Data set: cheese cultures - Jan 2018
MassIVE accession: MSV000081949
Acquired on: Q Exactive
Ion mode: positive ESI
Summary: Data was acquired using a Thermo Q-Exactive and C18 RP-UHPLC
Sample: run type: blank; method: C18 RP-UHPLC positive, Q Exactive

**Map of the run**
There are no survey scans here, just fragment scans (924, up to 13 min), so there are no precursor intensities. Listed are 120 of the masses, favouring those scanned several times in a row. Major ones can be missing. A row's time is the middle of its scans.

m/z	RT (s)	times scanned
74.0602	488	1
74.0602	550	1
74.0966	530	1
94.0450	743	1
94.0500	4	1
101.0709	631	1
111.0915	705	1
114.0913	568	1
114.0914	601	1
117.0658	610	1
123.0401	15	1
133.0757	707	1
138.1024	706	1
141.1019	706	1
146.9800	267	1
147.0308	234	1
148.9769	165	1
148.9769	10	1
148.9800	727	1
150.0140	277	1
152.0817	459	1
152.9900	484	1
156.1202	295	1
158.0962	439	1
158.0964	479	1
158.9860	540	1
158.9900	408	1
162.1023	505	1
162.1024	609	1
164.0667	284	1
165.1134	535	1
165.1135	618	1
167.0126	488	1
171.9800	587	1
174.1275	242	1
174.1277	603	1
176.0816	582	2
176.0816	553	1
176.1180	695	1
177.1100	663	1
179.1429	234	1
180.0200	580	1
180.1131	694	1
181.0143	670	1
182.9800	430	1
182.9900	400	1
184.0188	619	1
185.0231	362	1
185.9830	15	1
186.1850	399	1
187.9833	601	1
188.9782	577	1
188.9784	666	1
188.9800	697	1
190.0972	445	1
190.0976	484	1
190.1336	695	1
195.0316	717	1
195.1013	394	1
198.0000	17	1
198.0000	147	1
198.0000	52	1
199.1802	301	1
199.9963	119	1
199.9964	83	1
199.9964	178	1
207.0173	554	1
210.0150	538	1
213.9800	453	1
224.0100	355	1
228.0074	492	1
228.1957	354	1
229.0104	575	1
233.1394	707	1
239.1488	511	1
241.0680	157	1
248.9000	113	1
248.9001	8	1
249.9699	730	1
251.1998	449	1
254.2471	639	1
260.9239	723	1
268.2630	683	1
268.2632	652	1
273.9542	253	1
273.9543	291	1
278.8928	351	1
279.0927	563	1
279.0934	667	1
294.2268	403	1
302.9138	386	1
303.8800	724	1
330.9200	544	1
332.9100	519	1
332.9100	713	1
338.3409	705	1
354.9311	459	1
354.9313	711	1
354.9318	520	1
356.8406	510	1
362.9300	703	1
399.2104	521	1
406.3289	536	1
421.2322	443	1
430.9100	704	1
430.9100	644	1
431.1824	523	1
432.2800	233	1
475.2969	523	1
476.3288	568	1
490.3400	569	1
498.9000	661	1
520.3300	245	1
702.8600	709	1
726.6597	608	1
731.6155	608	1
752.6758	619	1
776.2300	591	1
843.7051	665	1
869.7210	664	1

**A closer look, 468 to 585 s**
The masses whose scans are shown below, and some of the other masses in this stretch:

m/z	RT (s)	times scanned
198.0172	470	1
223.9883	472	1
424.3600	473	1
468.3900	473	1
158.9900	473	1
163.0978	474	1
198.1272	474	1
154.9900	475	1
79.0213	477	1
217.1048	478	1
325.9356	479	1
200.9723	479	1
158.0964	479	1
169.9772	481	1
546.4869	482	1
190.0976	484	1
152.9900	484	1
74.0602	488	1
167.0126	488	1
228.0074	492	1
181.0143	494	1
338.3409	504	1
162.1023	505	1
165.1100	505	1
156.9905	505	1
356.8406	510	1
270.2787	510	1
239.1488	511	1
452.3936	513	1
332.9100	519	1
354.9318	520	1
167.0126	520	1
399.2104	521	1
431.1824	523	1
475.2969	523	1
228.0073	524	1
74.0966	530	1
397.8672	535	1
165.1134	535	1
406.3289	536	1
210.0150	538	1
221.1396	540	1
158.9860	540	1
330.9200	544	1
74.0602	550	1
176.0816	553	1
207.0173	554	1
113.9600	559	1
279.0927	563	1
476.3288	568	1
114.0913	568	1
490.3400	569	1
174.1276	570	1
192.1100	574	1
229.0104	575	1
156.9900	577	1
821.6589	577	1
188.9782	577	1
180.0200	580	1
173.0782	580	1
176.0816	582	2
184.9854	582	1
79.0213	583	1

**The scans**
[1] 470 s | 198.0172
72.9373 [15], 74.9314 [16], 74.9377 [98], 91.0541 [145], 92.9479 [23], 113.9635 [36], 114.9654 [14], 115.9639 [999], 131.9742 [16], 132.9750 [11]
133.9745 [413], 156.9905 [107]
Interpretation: Likely inorganic or metal-containing ion.

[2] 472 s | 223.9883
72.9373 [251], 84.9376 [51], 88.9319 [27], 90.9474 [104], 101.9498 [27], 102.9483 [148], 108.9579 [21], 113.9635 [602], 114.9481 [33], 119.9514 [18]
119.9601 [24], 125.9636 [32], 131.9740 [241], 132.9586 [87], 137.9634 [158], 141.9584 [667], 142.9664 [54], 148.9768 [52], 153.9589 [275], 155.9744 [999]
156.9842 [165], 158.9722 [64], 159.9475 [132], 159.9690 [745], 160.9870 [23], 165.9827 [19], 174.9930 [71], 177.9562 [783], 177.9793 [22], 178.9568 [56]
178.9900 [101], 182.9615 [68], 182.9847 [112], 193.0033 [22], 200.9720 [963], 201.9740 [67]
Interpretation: Likely inorganic or metal-containing ion.

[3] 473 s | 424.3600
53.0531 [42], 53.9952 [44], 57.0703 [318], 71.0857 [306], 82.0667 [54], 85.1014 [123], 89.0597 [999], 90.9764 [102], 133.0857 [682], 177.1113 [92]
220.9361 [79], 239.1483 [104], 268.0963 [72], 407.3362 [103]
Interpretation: Unassigned.

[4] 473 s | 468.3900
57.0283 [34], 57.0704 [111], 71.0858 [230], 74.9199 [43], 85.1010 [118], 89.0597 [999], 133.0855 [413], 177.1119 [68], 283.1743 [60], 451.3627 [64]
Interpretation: [M+NH4]+ of C24H50O7; a weak lead is Hexaethylene glycol monododecyl ether, CCCCCCCCCCCCOCCOCCOCCOCCOCCOCCO or something close to it. Likely class: Organooxygen compounds.
Assigned peaks: 57.0704: C4H9+ | 71.0858: C5H11+ | 85.1010: C6H13+ | 283.1743: C12H27O7+ | 451.3627: C24H51O7+ loss of NH3

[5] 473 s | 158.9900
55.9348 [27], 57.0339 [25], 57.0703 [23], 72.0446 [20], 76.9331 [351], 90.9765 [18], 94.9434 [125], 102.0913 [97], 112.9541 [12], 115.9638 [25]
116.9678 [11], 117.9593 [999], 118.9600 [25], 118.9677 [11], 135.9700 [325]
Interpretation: Likely inorganic or metal-containing ion.

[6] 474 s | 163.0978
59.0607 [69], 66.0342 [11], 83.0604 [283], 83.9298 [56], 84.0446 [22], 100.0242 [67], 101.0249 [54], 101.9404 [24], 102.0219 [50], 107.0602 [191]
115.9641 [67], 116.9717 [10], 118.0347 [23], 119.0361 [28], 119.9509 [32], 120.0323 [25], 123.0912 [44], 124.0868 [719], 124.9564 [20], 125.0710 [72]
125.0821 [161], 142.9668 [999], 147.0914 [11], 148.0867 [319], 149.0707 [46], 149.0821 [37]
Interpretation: Best ion formula, uncertain: C8H11N4+. This spectrum alone may not be enough to confirm it.
Assigned peaks: 59.0607: C2H7N2+ | 83.0604: C4H7N2+ loss of C4H4N2 | 107.0602: C6H7N2+ loss of C2H4N2 | 123.0912: C7H11N2+ loss of CN2 | 124.0868: C6H10N3+ loss of C2HN | 125.0821: C5H9N4+ loss of C3H2

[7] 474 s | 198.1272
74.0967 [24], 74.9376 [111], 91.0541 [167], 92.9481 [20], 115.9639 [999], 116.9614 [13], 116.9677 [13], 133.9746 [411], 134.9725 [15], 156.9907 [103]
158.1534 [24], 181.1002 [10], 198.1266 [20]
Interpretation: Composition C14H16N+; not identified further. Some main peaks are unassigned, so the spectrum may be mixed.

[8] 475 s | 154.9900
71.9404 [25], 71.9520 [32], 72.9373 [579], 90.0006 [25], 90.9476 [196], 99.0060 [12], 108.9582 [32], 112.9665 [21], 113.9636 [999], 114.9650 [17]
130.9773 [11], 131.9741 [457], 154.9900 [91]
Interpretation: Likely inorganic or metal-containing ion.

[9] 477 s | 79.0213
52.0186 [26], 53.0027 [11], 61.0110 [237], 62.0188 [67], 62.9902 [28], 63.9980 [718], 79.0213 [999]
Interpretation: Likely Dimethyl sulfoxide, C[S+](C)[O-] (C2H6OS, [M+H]+). A better scan would help confirm this.
Assigned peaks: 61.0110: C2H5S+ loss of H2O | 79.0213: C2H7OS+ precursor
Possible structures for C2H6OS [M+H]+ (probability): Dimethyl sulfoxide, C[S+](C)[O-] (0.84) | none of these (0.16)

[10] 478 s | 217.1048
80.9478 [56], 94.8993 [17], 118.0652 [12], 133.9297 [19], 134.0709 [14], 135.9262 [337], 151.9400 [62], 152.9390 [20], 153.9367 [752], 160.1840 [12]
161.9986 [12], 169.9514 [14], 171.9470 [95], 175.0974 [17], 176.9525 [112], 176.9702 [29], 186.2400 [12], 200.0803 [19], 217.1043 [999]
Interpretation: Likely inorganic or metal-containing ion.

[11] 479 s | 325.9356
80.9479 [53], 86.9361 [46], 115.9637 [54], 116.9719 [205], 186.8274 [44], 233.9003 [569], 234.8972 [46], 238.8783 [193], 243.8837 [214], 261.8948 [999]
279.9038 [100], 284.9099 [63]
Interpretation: Likely inorganic or metal-containing ion.

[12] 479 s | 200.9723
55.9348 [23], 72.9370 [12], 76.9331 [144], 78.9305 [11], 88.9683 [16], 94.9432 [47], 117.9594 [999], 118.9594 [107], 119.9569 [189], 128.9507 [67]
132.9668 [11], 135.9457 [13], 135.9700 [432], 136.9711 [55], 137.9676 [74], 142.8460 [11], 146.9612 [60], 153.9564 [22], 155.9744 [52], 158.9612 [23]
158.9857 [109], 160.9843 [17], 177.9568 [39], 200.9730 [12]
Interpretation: Likely inorganic or metal-containing ion.

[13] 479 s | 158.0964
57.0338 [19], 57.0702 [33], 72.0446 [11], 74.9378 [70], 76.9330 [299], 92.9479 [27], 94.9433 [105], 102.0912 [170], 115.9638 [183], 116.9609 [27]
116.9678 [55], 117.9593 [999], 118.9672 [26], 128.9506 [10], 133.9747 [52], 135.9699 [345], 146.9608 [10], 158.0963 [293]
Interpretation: Likely inorganic or metal-containing ion.

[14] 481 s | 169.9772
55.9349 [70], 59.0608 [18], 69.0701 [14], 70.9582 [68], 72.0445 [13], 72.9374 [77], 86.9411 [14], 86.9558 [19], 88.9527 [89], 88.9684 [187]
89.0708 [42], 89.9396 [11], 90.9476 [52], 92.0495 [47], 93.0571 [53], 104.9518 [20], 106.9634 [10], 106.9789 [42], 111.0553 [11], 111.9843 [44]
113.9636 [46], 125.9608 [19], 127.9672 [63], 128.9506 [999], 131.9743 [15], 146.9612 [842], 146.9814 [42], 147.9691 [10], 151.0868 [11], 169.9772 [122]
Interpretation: Likely inorganic or metal-containing ion.

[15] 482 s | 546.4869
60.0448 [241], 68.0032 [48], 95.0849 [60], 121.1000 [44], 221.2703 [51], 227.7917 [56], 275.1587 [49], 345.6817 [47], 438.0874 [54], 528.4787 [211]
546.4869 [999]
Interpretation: Likely the lipid Cer 35:4;O2 (C35H63NO3, [M+H]+).
Assigned peaks: 60.0448: C2H6NO+ | 95.0849: C7H11+ | 528.4787: C35H62NO2+ loss of H2O | 546.4869: C35H64NO3+ precursor

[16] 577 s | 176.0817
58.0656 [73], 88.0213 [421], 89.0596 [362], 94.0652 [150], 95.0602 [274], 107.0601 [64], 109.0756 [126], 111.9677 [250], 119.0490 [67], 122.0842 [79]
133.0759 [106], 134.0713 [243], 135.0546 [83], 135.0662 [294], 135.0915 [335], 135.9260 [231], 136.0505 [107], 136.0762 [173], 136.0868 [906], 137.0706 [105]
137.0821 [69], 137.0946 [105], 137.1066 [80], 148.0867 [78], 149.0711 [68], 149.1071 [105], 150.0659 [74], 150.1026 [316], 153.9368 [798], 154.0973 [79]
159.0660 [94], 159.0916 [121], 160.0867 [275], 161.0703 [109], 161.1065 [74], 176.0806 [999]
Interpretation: Composition C9H10N3O+; not identified further. A better scan would help confirm this.

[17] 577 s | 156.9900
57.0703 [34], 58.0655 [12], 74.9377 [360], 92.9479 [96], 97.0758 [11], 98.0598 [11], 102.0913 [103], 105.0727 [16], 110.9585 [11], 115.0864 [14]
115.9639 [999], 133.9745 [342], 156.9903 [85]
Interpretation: Likely inorganic or metal-containing ion.

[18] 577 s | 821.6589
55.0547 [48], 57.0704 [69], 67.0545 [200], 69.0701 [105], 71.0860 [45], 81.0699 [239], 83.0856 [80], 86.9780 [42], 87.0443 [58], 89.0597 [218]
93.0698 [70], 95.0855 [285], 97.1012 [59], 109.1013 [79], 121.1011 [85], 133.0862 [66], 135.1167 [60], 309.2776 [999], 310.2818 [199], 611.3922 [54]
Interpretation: Best ion formula, uncertain: C51H90NaO6+.
Assigned peaks: 55.0547: C4H7+ | 57.0704: C4H9+ | 67.0545: C5H7+ | 69.0701: C5H9+ | 71.0860: C5H11+ | 81.0699: C6H9+ | 83.0856: C6H11+ | 87.0443: C4H7O2+ | 93.0698: C7H9+ | 95.0855: C7H11+ | 97.1012: C7H13+ | 109.1013: C8H13+ | 121.1011: C9H13+ | 135.1167: C10H15+ | 309.2776: C20H37O2+

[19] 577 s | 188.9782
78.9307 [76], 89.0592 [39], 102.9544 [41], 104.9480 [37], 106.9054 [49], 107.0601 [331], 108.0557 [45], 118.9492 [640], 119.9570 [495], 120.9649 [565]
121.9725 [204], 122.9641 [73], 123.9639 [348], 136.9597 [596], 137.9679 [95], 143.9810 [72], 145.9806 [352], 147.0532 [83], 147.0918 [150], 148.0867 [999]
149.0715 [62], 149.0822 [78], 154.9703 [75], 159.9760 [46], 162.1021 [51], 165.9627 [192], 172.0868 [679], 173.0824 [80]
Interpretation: Likely inorganic or metal-containing ion. A better scan would help confirm this.

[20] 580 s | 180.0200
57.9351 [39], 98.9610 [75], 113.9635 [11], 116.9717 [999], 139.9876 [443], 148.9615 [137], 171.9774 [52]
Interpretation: Likely inorganic or metal-containing ion.

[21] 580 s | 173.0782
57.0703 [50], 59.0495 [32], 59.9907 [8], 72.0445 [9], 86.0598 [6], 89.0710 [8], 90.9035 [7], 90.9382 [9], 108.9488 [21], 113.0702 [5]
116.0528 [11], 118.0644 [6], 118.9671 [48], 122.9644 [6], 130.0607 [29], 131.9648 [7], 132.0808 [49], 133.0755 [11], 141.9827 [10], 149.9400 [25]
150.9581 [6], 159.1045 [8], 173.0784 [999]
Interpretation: No annotation.

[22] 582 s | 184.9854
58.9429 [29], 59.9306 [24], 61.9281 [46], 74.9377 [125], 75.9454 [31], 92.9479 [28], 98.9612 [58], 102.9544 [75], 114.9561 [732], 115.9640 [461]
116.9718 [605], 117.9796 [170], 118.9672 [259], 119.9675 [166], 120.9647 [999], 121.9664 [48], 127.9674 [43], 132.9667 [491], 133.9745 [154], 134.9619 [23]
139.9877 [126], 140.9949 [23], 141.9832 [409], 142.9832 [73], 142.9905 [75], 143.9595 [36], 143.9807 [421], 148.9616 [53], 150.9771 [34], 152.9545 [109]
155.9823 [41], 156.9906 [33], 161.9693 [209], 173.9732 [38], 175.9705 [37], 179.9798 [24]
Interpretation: Likely inorganic or metal-containing ion.

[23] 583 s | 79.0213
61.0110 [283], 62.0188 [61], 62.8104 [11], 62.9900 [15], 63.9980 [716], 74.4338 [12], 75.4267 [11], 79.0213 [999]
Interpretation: [M+H]+ of C2H6OS: Dimethyl sulfoxide, C[S+](C)[O-].
Assigned peaks: 61.0110: C2H5S+ loss of H2O | 79.0213: C2H7OS+ precursor
Possible structures for C2H6OS [M+H]+ (probability): Dimethyl sulfoxide, C[S+](C)[O-] (0.90) | none of these (0.10)

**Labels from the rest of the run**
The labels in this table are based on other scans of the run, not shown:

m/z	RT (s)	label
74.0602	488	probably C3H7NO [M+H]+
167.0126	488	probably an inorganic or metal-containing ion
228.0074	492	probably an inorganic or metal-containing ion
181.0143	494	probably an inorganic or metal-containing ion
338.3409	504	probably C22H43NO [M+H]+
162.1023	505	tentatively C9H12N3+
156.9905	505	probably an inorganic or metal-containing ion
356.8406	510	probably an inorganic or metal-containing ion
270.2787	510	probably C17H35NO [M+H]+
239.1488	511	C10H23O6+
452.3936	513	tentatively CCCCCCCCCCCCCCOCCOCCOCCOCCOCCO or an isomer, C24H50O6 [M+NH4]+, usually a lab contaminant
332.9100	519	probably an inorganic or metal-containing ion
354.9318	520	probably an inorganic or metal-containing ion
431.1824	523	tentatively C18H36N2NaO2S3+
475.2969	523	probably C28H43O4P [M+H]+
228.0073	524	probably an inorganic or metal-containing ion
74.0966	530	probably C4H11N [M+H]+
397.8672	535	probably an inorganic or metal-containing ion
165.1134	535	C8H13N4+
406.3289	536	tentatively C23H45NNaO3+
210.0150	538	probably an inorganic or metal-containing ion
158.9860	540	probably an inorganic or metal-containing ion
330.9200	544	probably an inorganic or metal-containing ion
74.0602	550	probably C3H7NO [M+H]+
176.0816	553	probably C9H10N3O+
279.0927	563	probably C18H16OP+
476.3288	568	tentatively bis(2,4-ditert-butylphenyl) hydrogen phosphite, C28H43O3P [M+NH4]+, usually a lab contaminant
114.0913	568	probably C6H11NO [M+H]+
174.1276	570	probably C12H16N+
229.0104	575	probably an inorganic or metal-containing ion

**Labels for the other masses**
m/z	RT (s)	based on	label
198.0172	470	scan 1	probably an inorganic or metal-containing ion
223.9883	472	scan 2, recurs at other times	probably an inorganic or metal-containing ion (perhaps background, or a peak's tail)
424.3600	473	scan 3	unlabelled
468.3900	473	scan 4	tentatively Hexaethylene glycol monododecyl ether or an isomer, C24H50O7 [M+NH4]+, usually a lab contaminant
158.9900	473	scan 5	probably an inorganic or metal-containing ion
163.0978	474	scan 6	tentatively C8H11N4+
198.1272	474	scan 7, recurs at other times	probably C14H16N+ (the spectrum may be mixed) (perhaps background, or a peak's tail)
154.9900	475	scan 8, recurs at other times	probably an inorganic or metal-containing ion (perhaps background, or a peak's tail)
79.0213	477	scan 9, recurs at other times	likely Dimethyl sulfoxide, C2H6OS [M+H]+, usually a lab contaminant (perhaps background, or a peak's tail)
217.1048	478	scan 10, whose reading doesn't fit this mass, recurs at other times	unlabelled (perhaps background, or a peak's tail)
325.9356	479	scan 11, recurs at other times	probably an inorganic or metal-containing ion (perhaps background, or a peak's tail)
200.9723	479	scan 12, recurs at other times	probably an inorganic or metal-containing ion (perhaps background, or a peak's tail)
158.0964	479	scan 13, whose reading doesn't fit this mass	unlabelled
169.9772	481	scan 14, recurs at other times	probably an inorganic or metal-containing ion (perhaps background, or a peak's tail)
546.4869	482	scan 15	likely Cer 35:4;O2, C35H63NO3 [M+H]+
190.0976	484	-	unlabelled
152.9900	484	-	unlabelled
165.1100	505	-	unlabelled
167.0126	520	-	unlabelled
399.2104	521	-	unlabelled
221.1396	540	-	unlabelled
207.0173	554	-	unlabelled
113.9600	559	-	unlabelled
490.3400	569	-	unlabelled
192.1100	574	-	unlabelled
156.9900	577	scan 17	probably an inorganic or metal-containing ion
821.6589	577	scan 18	tentatively C51H90NaO6+
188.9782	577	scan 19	probably an inorganic or metal-containing ion
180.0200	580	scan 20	probably an inorganic or metal-containing ion
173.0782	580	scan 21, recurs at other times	unlabelled (perhaps background, or a peak's tail)
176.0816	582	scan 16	probably C9H10N3O+
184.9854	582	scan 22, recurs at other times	probably an inorganic or metal-containing ion (perhaps background, or a peak's tail)
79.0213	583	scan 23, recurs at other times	Dimethyl sulfoxide, C2H6OS [M+H]+, usually a lab contaminant (perhaps background, or a peak's tail)